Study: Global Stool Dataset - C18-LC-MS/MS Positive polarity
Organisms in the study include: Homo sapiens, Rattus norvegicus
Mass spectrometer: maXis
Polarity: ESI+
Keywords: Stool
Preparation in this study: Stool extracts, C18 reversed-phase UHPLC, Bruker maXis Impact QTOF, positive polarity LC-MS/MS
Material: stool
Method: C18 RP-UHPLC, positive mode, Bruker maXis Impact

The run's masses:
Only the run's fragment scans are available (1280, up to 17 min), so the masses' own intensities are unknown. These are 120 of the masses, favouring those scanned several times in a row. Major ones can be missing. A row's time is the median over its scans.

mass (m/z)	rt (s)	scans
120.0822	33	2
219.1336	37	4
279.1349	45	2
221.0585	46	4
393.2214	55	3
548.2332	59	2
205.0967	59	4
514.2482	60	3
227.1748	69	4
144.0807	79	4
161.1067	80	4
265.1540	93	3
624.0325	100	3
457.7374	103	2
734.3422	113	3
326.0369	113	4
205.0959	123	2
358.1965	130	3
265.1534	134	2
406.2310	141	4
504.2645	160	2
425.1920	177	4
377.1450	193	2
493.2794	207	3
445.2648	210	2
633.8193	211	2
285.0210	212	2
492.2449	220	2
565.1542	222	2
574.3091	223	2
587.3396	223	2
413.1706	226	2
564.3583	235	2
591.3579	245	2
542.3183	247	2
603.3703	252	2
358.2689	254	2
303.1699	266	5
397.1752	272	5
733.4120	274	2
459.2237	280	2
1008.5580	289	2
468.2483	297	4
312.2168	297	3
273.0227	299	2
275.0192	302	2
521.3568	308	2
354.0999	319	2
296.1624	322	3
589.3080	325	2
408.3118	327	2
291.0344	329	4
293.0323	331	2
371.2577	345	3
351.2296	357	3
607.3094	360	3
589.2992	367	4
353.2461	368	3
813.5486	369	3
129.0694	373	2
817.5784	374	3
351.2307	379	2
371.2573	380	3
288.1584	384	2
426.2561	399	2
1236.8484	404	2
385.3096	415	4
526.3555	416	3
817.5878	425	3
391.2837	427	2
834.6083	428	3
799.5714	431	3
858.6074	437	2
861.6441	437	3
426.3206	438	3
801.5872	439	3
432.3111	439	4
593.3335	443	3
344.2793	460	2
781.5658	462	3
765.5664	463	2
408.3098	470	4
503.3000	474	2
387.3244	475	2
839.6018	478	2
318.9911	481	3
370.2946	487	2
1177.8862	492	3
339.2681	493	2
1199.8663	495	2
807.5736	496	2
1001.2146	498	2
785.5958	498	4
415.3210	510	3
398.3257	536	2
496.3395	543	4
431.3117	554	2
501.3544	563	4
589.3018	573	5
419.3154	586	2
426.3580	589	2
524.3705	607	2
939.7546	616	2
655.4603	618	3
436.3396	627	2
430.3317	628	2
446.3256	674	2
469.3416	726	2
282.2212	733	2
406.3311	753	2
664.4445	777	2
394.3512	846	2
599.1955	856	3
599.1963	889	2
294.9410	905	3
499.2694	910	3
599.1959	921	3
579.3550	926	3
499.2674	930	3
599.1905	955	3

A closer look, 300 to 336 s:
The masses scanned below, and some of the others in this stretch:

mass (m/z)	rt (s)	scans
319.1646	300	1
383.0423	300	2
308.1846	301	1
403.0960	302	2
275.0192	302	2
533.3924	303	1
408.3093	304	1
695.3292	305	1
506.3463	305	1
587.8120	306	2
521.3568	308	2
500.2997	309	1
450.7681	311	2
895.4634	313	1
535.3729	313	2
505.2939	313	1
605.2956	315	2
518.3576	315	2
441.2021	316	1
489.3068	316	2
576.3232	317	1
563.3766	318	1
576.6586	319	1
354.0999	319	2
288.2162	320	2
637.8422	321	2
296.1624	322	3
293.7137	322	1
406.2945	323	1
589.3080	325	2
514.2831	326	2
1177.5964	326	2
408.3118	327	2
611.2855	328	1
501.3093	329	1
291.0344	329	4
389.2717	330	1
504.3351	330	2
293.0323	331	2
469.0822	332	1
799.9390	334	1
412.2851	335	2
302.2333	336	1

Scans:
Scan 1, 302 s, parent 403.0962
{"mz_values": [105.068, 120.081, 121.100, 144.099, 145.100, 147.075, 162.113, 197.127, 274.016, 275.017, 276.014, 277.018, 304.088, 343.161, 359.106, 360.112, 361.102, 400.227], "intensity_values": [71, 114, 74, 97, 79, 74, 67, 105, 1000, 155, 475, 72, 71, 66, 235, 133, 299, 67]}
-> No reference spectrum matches. Formula: undetermined. Neutral losses: CO2 to 359.106. Low-mass fragments fit 147.075 C5H11N2O3+, 145.100 C11H13+, 120.081 C8H10N+.

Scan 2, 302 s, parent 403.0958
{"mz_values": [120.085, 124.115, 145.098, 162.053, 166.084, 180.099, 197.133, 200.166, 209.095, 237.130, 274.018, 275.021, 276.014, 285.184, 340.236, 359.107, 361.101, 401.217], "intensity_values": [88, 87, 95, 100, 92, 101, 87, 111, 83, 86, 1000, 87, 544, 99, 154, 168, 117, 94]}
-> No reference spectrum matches. Formula: undetermined. Neutral losses: CO2 to 359.107.

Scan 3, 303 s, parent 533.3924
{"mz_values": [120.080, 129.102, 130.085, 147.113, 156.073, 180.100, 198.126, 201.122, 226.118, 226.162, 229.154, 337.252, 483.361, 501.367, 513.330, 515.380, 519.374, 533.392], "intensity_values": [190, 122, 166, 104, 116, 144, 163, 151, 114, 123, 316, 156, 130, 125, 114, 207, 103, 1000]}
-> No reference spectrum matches. Formula: undetermined. Neutral losses: H2O to 515.380, CH4O to 501.367. Low-mass fragments fit 120.080 C8H10N+.

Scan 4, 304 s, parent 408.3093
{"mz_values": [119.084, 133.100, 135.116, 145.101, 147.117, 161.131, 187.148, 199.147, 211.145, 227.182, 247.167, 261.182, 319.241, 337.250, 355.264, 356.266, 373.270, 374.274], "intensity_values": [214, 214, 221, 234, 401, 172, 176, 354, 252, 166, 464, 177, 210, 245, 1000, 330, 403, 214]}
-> Likely formula C24H38O4 ([M+NH4]+, ion C24H42NO4+). Likely class: Steroids and steroid derivatives.
Possible structures for C24H38O4 [M+NH4]+ (probability): 3alpha,12beta-Dihydroxy-5beta-chol-9(11)-en-24-oic Acid, CC(CCC(=O)O)C1CCC2C3CCC4CC(O)CCC4(C)C3=CC(O)C12C (22%); CC(CCC(=O)O)C1CCC2C3C(O)CC4=CCCCC4(C)C3CC(O)C12C (4%); not listed (74%)
Fragment ions: m/z 355.264 C24H35O2+ (loss of 2 H2O + NH3); m/z 337.250 C24H33O+; m/z 319.241 C24H31+; m/z 261.182 C17H25O2+; m/z 247.167 C16H23O2+; m/z 199.147 C15H19+; m/z 187.148 C14H19+; m/z 161.131 C12H17+; m/z 147.117 C11H15+; m/z 145.101 C11H13+; m/z 135.116 C10H15+; m/z 133.100 C10H13+; m/z 119.084 C9H11+

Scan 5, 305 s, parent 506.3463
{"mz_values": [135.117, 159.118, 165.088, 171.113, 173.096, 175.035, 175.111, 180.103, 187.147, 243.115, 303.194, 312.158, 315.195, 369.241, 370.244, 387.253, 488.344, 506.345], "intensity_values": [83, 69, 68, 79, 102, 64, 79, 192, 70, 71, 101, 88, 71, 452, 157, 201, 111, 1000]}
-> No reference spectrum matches. Formula: undetermined. Low-mass fragments fit 135.117 C10H15+.

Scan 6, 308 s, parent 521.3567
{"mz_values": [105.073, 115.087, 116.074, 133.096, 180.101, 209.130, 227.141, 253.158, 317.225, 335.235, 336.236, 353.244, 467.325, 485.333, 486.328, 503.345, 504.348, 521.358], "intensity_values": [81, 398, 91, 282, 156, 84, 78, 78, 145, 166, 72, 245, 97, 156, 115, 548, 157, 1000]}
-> Likely formula C29H48N2O6 ([M+H]+, ion C29H49N2O6+).
Possible structures for C29H48N2O6 [M+H]+ (probability): CC(CCC(=O)NC(CCCN)C(=O)O)C1CCC2C3C(=O)CC4CC(O)CCC4(C)C3CC(O)C12C (in silico) (7%); CC(CCC(=O)NC(CCCN)C(=O)O)C1CCC2C3C(=O)C(O)C4CC(O)CCC4(C)C3CCC12C (in silico) (6%); not listed (87%)
Fragment ions: m/z 521.358 C29H49N2O6+ (precursor); m/z 503.345 C29H47N2O5+ (loss of H2O); m/z 485.333 C29H45N2O4+ (loss of 2 H2O); m/z 467.325 C29H43N2O3+ (loss of 3 H2O); m/z 353.244 C19H33N2O4+; m/z 253.158 C18H21O+; m/z 227.141 C16H19O+; m/z 180.101 C10H14NO2+; m/z 133.096 C5H13N2O2+; m/z 115.087 C5H11N2O+

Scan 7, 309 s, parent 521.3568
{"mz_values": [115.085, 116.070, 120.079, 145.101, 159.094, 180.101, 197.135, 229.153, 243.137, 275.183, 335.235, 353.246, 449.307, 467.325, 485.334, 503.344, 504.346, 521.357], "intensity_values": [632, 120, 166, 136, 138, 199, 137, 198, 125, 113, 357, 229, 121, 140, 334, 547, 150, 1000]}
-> Likely formula C29H48N2O6 ([M+H]+, ion C29H49N2O6+). Likely class: Steroids and steroid derivatives.
Possible structures for C29H48N2O6 [M+H]+ (probability): CC(CCC(=O)NC(CCCN)C(=O)O)C1CCC2C3C(O)CC4CC(O)CCC4(C)C3CC(=O)C12C (in silico) (11%); not listed (89%)
Fragment ions: m/z 521.357 C29H49N2O6+ (precursor); m/z 503.344 C29H47N2O5+ (loss of H2O); m/z 485.334 C29H45N2O4+ (loss of 2 H2O); m/z 467.325 C29H43N2O3+ (loss of 3 H2O); m/z 275.183 C14H27O5+; m/z 243.137 C16H19O2+; m/z 229.153 C11H21N2O3+; m/z 180.101 C10H14NO2+; m/z 145.101 C11H13+; m/z 120.079 C8H10N+; m/z 116.070 C5H10NO2+; m/z 115.085 C5H11N2O+

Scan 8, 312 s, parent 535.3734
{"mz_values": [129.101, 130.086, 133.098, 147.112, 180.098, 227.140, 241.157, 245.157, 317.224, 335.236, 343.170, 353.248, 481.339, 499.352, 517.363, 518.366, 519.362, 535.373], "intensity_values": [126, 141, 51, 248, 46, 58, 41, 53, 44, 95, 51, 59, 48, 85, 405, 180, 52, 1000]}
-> Likely formula C30H50N2O6 ([M+H]+, ion C30H51N2O6+). Likely class: Steroids and steroid derivatives.
Possible structures for C30H50N2O6 [M+H]+ (probability): CC(CCC(=O)NC(CCCCN)C(=O)O)C1CCC2C3C(=O)CC4CC(O)CCC4(C)C3CC(O)C12C (in silico) (18%); not listed (82%)
Fragment ions: m/z 535.373 C30H51N2O6+ (precursor); m/z 517.363 C30H49N2O5+ (loss of H2O); m/z 499.352 C30H47N2O4+ (loss of 2 H2O); m/z 481.339 C30H45N2O3+ (loss of 3 H2O); m/z 241.157 C17H21O+; m/z 147.112 C6H15N2O2+; m/z 130.086 C6H12NO2+; m/z 129.101 C6H13N2O+

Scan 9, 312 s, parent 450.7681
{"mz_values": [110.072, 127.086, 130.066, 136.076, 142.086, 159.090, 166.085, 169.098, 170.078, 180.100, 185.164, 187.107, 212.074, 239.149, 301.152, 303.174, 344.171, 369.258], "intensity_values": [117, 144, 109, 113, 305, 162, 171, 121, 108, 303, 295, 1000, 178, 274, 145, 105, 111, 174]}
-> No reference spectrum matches. Formula: undetermined. Low-mass fragments fit 136.076 C8H10NO+, 130.066 C9H8N+.

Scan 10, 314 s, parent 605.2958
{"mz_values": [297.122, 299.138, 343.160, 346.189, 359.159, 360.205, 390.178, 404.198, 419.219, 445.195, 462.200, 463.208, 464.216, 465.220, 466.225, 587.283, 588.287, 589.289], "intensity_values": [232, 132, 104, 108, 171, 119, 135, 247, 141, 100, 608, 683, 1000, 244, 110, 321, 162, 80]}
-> Likely formula C33H40N4O7 ([M+H]+, ion C33H41N4O7+).
Fragment ions: m/z 587.283 C33H39N4O6+ (loss of H2O); m/z 464.216 C26H30N3O5+; m/z 463.208 C28H31O6+; m/z 462.200 C26H28N3O5+; m/z 445.195 C23H29N2O7+; m/z 404.198 C24H26N3O3+; m/z 390.178 C23H24N3O3+; m/z 360.205 C23H26N3O+; m/z 359.159 C19H23N2O5+; m/z 346.189 C22H24N3O+; m/z 343.160 C14H23N4O6+; m/z 299.138 C17H19N2O3+; m/z 297.122 C17H17N2O3+

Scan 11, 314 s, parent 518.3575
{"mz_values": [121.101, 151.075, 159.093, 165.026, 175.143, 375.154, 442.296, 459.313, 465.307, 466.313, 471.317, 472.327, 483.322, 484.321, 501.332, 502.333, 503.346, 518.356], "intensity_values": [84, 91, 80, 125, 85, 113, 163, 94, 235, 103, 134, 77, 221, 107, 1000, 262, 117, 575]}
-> Best ion formula, uncertain: C29H48N3O5+.
Fragment ions: m/z 518.356 C29H48N3O5+ (precursor); m/z 501.332 C29H45N2O5+ (loss of NH3); m/z 483.322 C29H43N2O4+ (loss of H2O + NH3); m/z 442.296 C27H40NO4+ (loss of C2H8N2O); m/z 175.143 C8H19N2O2+; m/z 151.075 C9H11O2+; m/z 121.101 C9H13+

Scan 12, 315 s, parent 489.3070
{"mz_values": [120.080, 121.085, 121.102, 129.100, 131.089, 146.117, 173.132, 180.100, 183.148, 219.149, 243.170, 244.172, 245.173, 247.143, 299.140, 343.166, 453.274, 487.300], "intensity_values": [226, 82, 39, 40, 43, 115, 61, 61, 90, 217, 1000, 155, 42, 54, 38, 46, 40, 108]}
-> Likely formula C26H40N4O5 ([M+H]+, ion C26H41N4O5+).
Fragment ions: m/z 343.166 C19H23N2O4+; m/z 247.143 C14H19N2O2+; m/z 243.170 C12H23N2O3+; m/z 219.149 C13H19N2O+; m/z 183.148 C10H19N2O+; m/z 173.132 C13H17+; m/z 146.117 C7H16NO2+; m/z 120.080 C8H10N+

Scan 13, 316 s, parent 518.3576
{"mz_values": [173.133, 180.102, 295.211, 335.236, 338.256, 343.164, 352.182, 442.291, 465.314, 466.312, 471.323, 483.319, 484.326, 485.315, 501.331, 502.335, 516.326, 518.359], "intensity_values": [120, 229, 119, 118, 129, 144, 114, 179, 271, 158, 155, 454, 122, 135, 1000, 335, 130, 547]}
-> Best ion formula, uncertain: C29H48N3O5+.
Fragment ions: m/z 518.359 C29H48N3O5+ (precursor); m/z 501.331 C29H45N2O5+ (loss of NH3); m/z 485.315 C29H43NO5+•; m/z 484.326 C29H44N2O4+•; m/z 483.319 C29H43N2O4+ (loss of H2O + NH3); m/z 471.323 C28H43N2O4+ (loss of CH5NO); m/z 442.291 C27H40NO4+ (loss of C2H8N2O); m/z 338.256 C19H34N2O3+•; m/z 180.102 C10H14NO2+; m/z 173.133 C13H17+

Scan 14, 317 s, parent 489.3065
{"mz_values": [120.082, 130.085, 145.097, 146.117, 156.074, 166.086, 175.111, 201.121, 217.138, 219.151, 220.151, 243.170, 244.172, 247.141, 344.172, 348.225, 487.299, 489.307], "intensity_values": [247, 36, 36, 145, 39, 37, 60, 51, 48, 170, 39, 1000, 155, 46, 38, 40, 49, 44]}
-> Likely formula C26H40N4O5 ([M+H]+, ion C26H41N4O5+). Likely class: Polypeptides.
Possible structures for C26H40N4O5 [M+H]+ (probability): COC(=O)C(CC(C)C)NC(=O)C1CCCN1C(=O)C(Cc1ccccc1)NC(=O)C(N)C(C)C (in silico) (17%); not listed (83%)
Fragment ions: m/z 489.307 C26H41N4O5+ (precursor); m/z 243.170 C12H23N2O3+; m/z 175.111 C12H15O+; m/z 146.117 C7H16NO2+; m/z 120.082 C8H10N+

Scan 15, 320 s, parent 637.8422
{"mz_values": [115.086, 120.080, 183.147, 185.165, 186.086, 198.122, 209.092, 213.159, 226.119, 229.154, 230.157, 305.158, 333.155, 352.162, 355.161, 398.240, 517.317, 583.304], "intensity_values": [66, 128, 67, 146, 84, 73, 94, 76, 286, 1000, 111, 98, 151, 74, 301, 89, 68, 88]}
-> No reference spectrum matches. Formula: undetermined. Low-mass fragments fit 120.080 C8H10N+, 115.086 C5H11N2O+.

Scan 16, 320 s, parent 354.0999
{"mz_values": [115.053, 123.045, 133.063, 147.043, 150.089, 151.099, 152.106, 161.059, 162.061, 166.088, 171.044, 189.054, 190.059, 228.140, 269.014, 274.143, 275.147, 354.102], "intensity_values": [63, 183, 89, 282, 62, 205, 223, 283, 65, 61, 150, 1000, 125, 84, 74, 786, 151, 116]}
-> Likely formula C16H19NO6S ([M+H]+, ion C16H20NO6S+).
Possible structures for C16H19NO6S [M+H]+ (probability): O=C(C=CC=Cc1ccc(O)c(OS(=O)(=O)O)c1)N1CCCCC1 (in silico) (8%); O=C(C=CC=Cc1ccc(OS(=O)(=O)O)c(O)c1)N1CCCCC1 (in silico) (7%); not listed (85%)
Fragment ions: m/z 354.102 C16H20NO6S+ (precursor); m/z 274.143 C16H20NO3+ (loss of SO3); m/z 189.054 C11H9O3+; m/z 171.044 C11H7O2+; m/z 161.059 C10H9O2+; m/z 152.106 C9H14NO+; m/z 151.099 C9H13NO+•; m/z 147.043 C9H7O2+; m/z 133.063 C9H9O+; m/z 123.045 C7H7O2+; m/z 115.053 C9H7+

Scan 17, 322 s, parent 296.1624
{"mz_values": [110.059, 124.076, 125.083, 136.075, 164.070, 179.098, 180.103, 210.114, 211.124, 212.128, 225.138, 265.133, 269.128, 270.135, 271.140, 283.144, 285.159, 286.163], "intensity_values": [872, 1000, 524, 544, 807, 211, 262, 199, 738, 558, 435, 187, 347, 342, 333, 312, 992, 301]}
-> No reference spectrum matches. Formula: undetermined. Low-mass fragments fit 124.076 C7H10NO+.

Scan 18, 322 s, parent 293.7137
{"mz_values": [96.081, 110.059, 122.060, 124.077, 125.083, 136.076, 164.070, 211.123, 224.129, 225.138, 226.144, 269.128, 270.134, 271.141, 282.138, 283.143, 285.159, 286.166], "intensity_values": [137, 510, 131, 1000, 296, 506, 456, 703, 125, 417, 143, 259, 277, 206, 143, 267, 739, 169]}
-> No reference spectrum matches. Formula: undetermined.

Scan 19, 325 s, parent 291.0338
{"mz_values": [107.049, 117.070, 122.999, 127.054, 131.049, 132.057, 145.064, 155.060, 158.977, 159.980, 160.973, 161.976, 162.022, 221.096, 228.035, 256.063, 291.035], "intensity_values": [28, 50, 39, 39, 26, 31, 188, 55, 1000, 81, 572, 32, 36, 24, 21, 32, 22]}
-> Best ion formula, uncertain: C16H13Cl2O+.
Fragment ions: m/z 291.035 C16H13Cl2O+ (precursor); m/z 158.977 C7H5Cl2+; m/z 145.064 C10H9O+; m/z 117.070 C9H9+

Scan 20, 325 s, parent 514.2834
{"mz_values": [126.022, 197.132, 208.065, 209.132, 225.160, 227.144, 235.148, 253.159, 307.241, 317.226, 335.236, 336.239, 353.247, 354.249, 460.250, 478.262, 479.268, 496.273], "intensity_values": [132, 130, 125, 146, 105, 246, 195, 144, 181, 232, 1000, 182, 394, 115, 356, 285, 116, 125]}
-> [M+H]+ of C26H43NO7S; best candidate, uncertain: 7-oxo-taurodeoxycholate, CC(CCC(=O)NCCS(=O)(=O)O)C1CCC2C3C(=O)CC4CC(O)CCC4(C)C3CC(O)C12C.
Possible structures for C26H43NO7S [M+H]+ (probability): 7-oxo-taurodeoxycholate, CC(CCC(=O)NCCS(=O)(=O)O)C1CCC2C3C(=O)CC4CC(O)CCC4(C)C3CC(O)C12C (69%); not listed (31%)
Fragment ions: m/z 496.273 C26H42NO6S+ (loss of H2O); m/z 478.262 C26H40NO5S+ (loss of 2 H2O); m/z 460.250 C26H38NO4S+ (loss of 3 H2O); m/z 353.247 C24H33O2+; m/z 335.236 C24H31O+; m/z 317.226 C24H29+; m/z 307.241 C23H31+; m/z 253.159 C18H21O+; m/z 235.148 C18H19+; m/z 227.144 C16H19O+; m/z 209.132 C16H17+; m/z 197.132 C15H17+; m/z 126.022 C2H8NO3S+

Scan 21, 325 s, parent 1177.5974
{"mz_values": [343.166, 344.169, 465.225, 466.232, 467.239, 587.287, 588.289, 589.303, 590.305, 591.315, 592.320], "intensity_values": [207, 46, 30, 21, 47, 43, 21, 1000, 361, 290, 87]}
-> Composition C66H81N8O12+; not identified further. Another ion of the same compound would help confirm this. Some main peaks are unassigned, so the spectrum may be mixed.

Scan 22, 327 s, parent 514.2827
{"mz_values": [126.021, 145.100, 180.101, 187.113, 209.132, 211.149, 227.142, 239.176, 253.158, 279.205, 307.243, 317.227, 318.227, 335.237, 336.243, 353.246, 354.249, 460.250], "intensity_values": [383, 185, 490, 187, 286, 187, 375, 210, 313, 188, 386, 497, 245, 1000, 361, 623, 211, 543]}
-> Likely formula C26H43NO7S ([M+H]+, ion C26H44NO7S+).
Possible structures for C26H43NO7S [M+H]+ (probability): 7-oxo-taurodeoxycholate, CC(CCC(=O)NCCS(=O)(=O)O)C1CCC2C3C(=O)CC4CC(O)CCC4(C)C3CC(O)C12C (38%); CC(CCC(=O)NCCS(=O)(=O)O)C1CCC23C4C(CC(O)C12C)C1(C)CCC(O)CC1CC43O (4%); not listed (58%)
Fragment ions: m/z 460.250 C26H38NO4S+ (loss of 3 H2O); m/z 353.246 C24H33O2+; m/z 317.227 C24H29+; m/z 253.158 C18H21O+; m/z 227.142 C16H19O+; m/z 211.149 C16H19+; m/z 209.132 C16H17+; m/z 180.101 C10H14NO2+; m/z 145.100 C11H13+; m/z 126.021 C2H8NO3S+

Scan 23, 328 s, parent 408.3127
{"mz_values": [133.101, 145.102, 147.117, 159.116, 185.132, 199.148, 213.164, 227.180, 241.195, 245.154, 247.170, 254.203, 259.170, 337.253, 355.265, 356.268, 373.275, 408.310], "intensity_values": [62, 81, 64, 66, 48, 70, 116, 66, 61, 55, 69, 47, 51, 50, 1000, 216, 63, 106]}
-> [M+NH4]+ of C24H38O4; a weak lead is 7alpha-hydroxy-3-oxo-5beta-cholan-24-oate, CC(CCC(=O)O)C1CCC2C3C(O)CC4CC(=O)CCC4(C)C3CCC12C or something close to it. This scan alone may not settle the call.
Fragment ions: m/z 408.310 C24H42NO4+ (precursor); m/z 373.275 C24H37O3+ (loss of H2O + NH3); m/z 355.265 C24H35O2+ (loss of 2 H2O + NH3); m/z 337.253 C24H33O+; m/z 247.170 C16H23O2+; m/z 213.164 C16H21+; m/z 199.148 C15H19+; m/z 185.132 C14H17+; m/z 159.116 C12H15+; m/z 147.117 C11H15+; m/z 133.101 C10H13+

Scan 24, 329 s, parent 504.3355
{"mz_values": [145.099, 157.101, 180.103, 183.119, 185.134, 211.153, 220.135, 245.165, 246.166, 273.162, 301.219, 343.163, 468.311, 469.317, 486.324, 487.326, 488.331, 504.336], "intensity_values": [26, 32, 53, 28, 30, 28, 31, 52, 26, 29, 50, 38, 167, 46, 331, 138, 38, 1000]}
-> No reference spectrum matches. Formula: undetermined. Neutral losses: H2O to 486.324. Low-mass fragments fit 157.101 C12H13+.

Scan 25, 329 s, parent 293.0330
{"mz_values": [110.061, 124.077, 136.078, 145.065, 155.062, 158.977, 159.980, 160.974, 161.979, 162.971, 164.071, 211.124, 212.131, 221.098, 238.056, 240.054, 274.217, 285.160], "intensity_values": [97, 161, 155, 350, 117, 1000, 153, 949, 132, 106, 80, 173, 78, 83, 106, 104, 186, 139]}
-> Reads as calcium adduct ion (CaC10H14O6Na+).

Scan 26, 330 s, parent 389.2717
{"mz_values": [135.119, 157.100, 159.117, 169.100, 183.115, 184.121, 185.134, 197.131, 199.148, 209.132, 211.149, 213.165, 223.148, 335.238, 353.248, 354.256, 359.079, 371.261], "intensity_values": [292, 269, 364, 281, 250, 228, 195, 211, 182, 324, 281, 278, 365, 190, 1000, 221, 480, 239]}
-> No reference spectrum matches. Formula: undetermined. Neutral losses: H2O to 371.261, 3 H2O to 335.238. Low-mass fragments fit 169.100 C13H13+, 159.117 C12H15+, 157.100 C12H13+.

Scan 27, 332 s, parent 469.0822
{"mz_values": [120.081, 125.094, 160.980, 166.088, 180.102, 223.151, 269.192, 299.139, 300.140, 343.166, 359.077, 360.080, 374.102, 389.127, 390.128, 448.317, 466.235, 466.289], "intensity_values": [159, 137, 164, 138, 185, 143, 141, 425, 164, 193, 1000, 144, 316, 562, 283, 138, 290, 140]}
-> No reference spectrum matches. Formula: undetermined. Neutral losses: SO3 to 389.127. Low-mass fragments fit 120.081 C8H10N+.

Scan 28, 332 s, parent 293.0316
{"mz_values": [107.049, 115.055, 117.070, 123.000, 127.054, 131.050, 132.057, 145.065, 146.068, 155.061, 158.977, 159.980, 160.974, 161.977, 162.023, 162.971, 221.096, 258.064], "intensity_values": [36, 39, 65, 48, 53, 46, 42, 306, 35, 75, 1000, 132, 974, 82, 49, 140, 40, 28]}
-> Reads as calcium adduct ion (CaC10H14O6Na+).

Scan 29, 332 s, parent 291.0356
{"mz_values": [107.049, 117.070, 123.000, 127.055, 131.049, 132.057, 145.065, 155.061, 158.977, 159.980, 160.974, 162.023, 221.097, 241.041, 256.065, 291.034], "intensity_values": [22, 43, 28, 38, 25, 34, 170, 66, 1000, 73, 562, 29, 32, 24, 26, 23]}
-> Level 4: C8H10ClF3N2O4 | [M+H]+.
Fragment ions: m/z 291.034 C8H11ClF3N2O4+ (precursor); m/z 155.061 C7H8FN2O+; m/z 145.065 C7H10FO2+; m/z 117.070 C6H10FO+

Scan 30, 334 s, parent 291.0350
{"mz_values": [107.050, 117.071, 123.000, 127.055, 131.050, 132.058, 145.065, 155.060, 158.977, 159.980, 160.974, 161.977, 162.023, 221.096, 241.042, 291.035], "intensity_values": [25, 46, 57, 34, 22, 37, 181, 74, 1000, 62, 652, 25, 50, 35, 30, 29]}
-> Best ion formula, uncertain: C16H13Cl2O+.
Fragment ions: m/z 291.035 C16H13Cl2O+ (precursor); m/z 158.977 C7H5Cl2+; m/z 145.065 C10H9O+; m/z 123.000 C7H4Cl+; m/z 117.071 C9H9+

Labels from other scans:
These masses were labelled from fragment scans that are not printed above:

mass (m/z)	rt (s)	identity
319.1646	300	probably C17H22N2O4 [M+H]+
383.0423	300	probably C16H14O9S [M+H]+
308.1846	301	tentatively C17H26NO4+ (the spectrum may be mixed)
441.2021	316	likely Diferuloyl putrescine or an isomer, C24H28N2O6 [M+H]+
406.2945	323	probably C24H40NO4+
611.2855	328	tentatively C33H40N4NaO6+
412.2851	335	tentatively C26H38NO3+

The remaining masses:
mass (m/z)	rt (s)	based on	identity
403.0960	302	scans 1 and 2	unassigned
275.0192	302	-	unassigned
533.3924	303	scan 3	unassigned
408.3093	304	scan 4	probably C24H38O4 [M+NH4]+
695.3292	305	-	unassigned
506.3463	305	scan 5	unassigned
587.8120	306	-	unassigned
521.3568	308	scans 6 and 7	probably C29H48N2O6 [M+H]+
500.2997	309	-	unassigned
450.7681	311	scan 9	unassigned
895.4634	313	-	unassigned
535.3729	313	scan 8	probably C30H50N2O6 [M+H]+
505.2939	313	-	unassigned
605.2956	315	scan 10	probably C33H40N4O7 [M+H]+
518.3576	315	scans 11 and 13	tentatively C29H48N3O5+
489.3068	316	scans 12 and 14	probably C26H40N4O5 [M+H]+
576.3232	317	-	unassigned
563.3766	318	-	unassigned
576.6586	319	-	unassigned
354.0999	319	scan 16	probably C16H19NO6S [M+H]+
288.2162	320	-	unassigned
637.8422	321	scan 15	unassigned
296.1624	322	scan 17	unassigned
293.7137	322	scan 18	unassigned
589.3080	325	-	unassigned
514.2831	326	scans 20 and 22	tentatively 7-oxo-taurodeoxycholate, C26H43NO7S [M+H]+
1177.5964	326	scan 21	probably C66H81N8O12+ (the spectrum may be mixed)
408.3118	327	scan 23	tentatively 7alpha-hydroxy-3-oxo-5beta-cholan-24-oate or an isomer, C24H38O4 [M+NH4]+
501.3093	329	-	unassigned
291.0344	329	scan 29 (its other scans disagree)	probably C8H10ClF3N2O4 [M+H]+
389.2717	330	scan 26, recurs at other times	unassigned (perhaps background, or a peak's tail)
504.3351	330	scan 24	unassigned
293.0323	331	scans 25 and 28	probably a calcium adduct ion
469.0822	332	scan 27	unassigned
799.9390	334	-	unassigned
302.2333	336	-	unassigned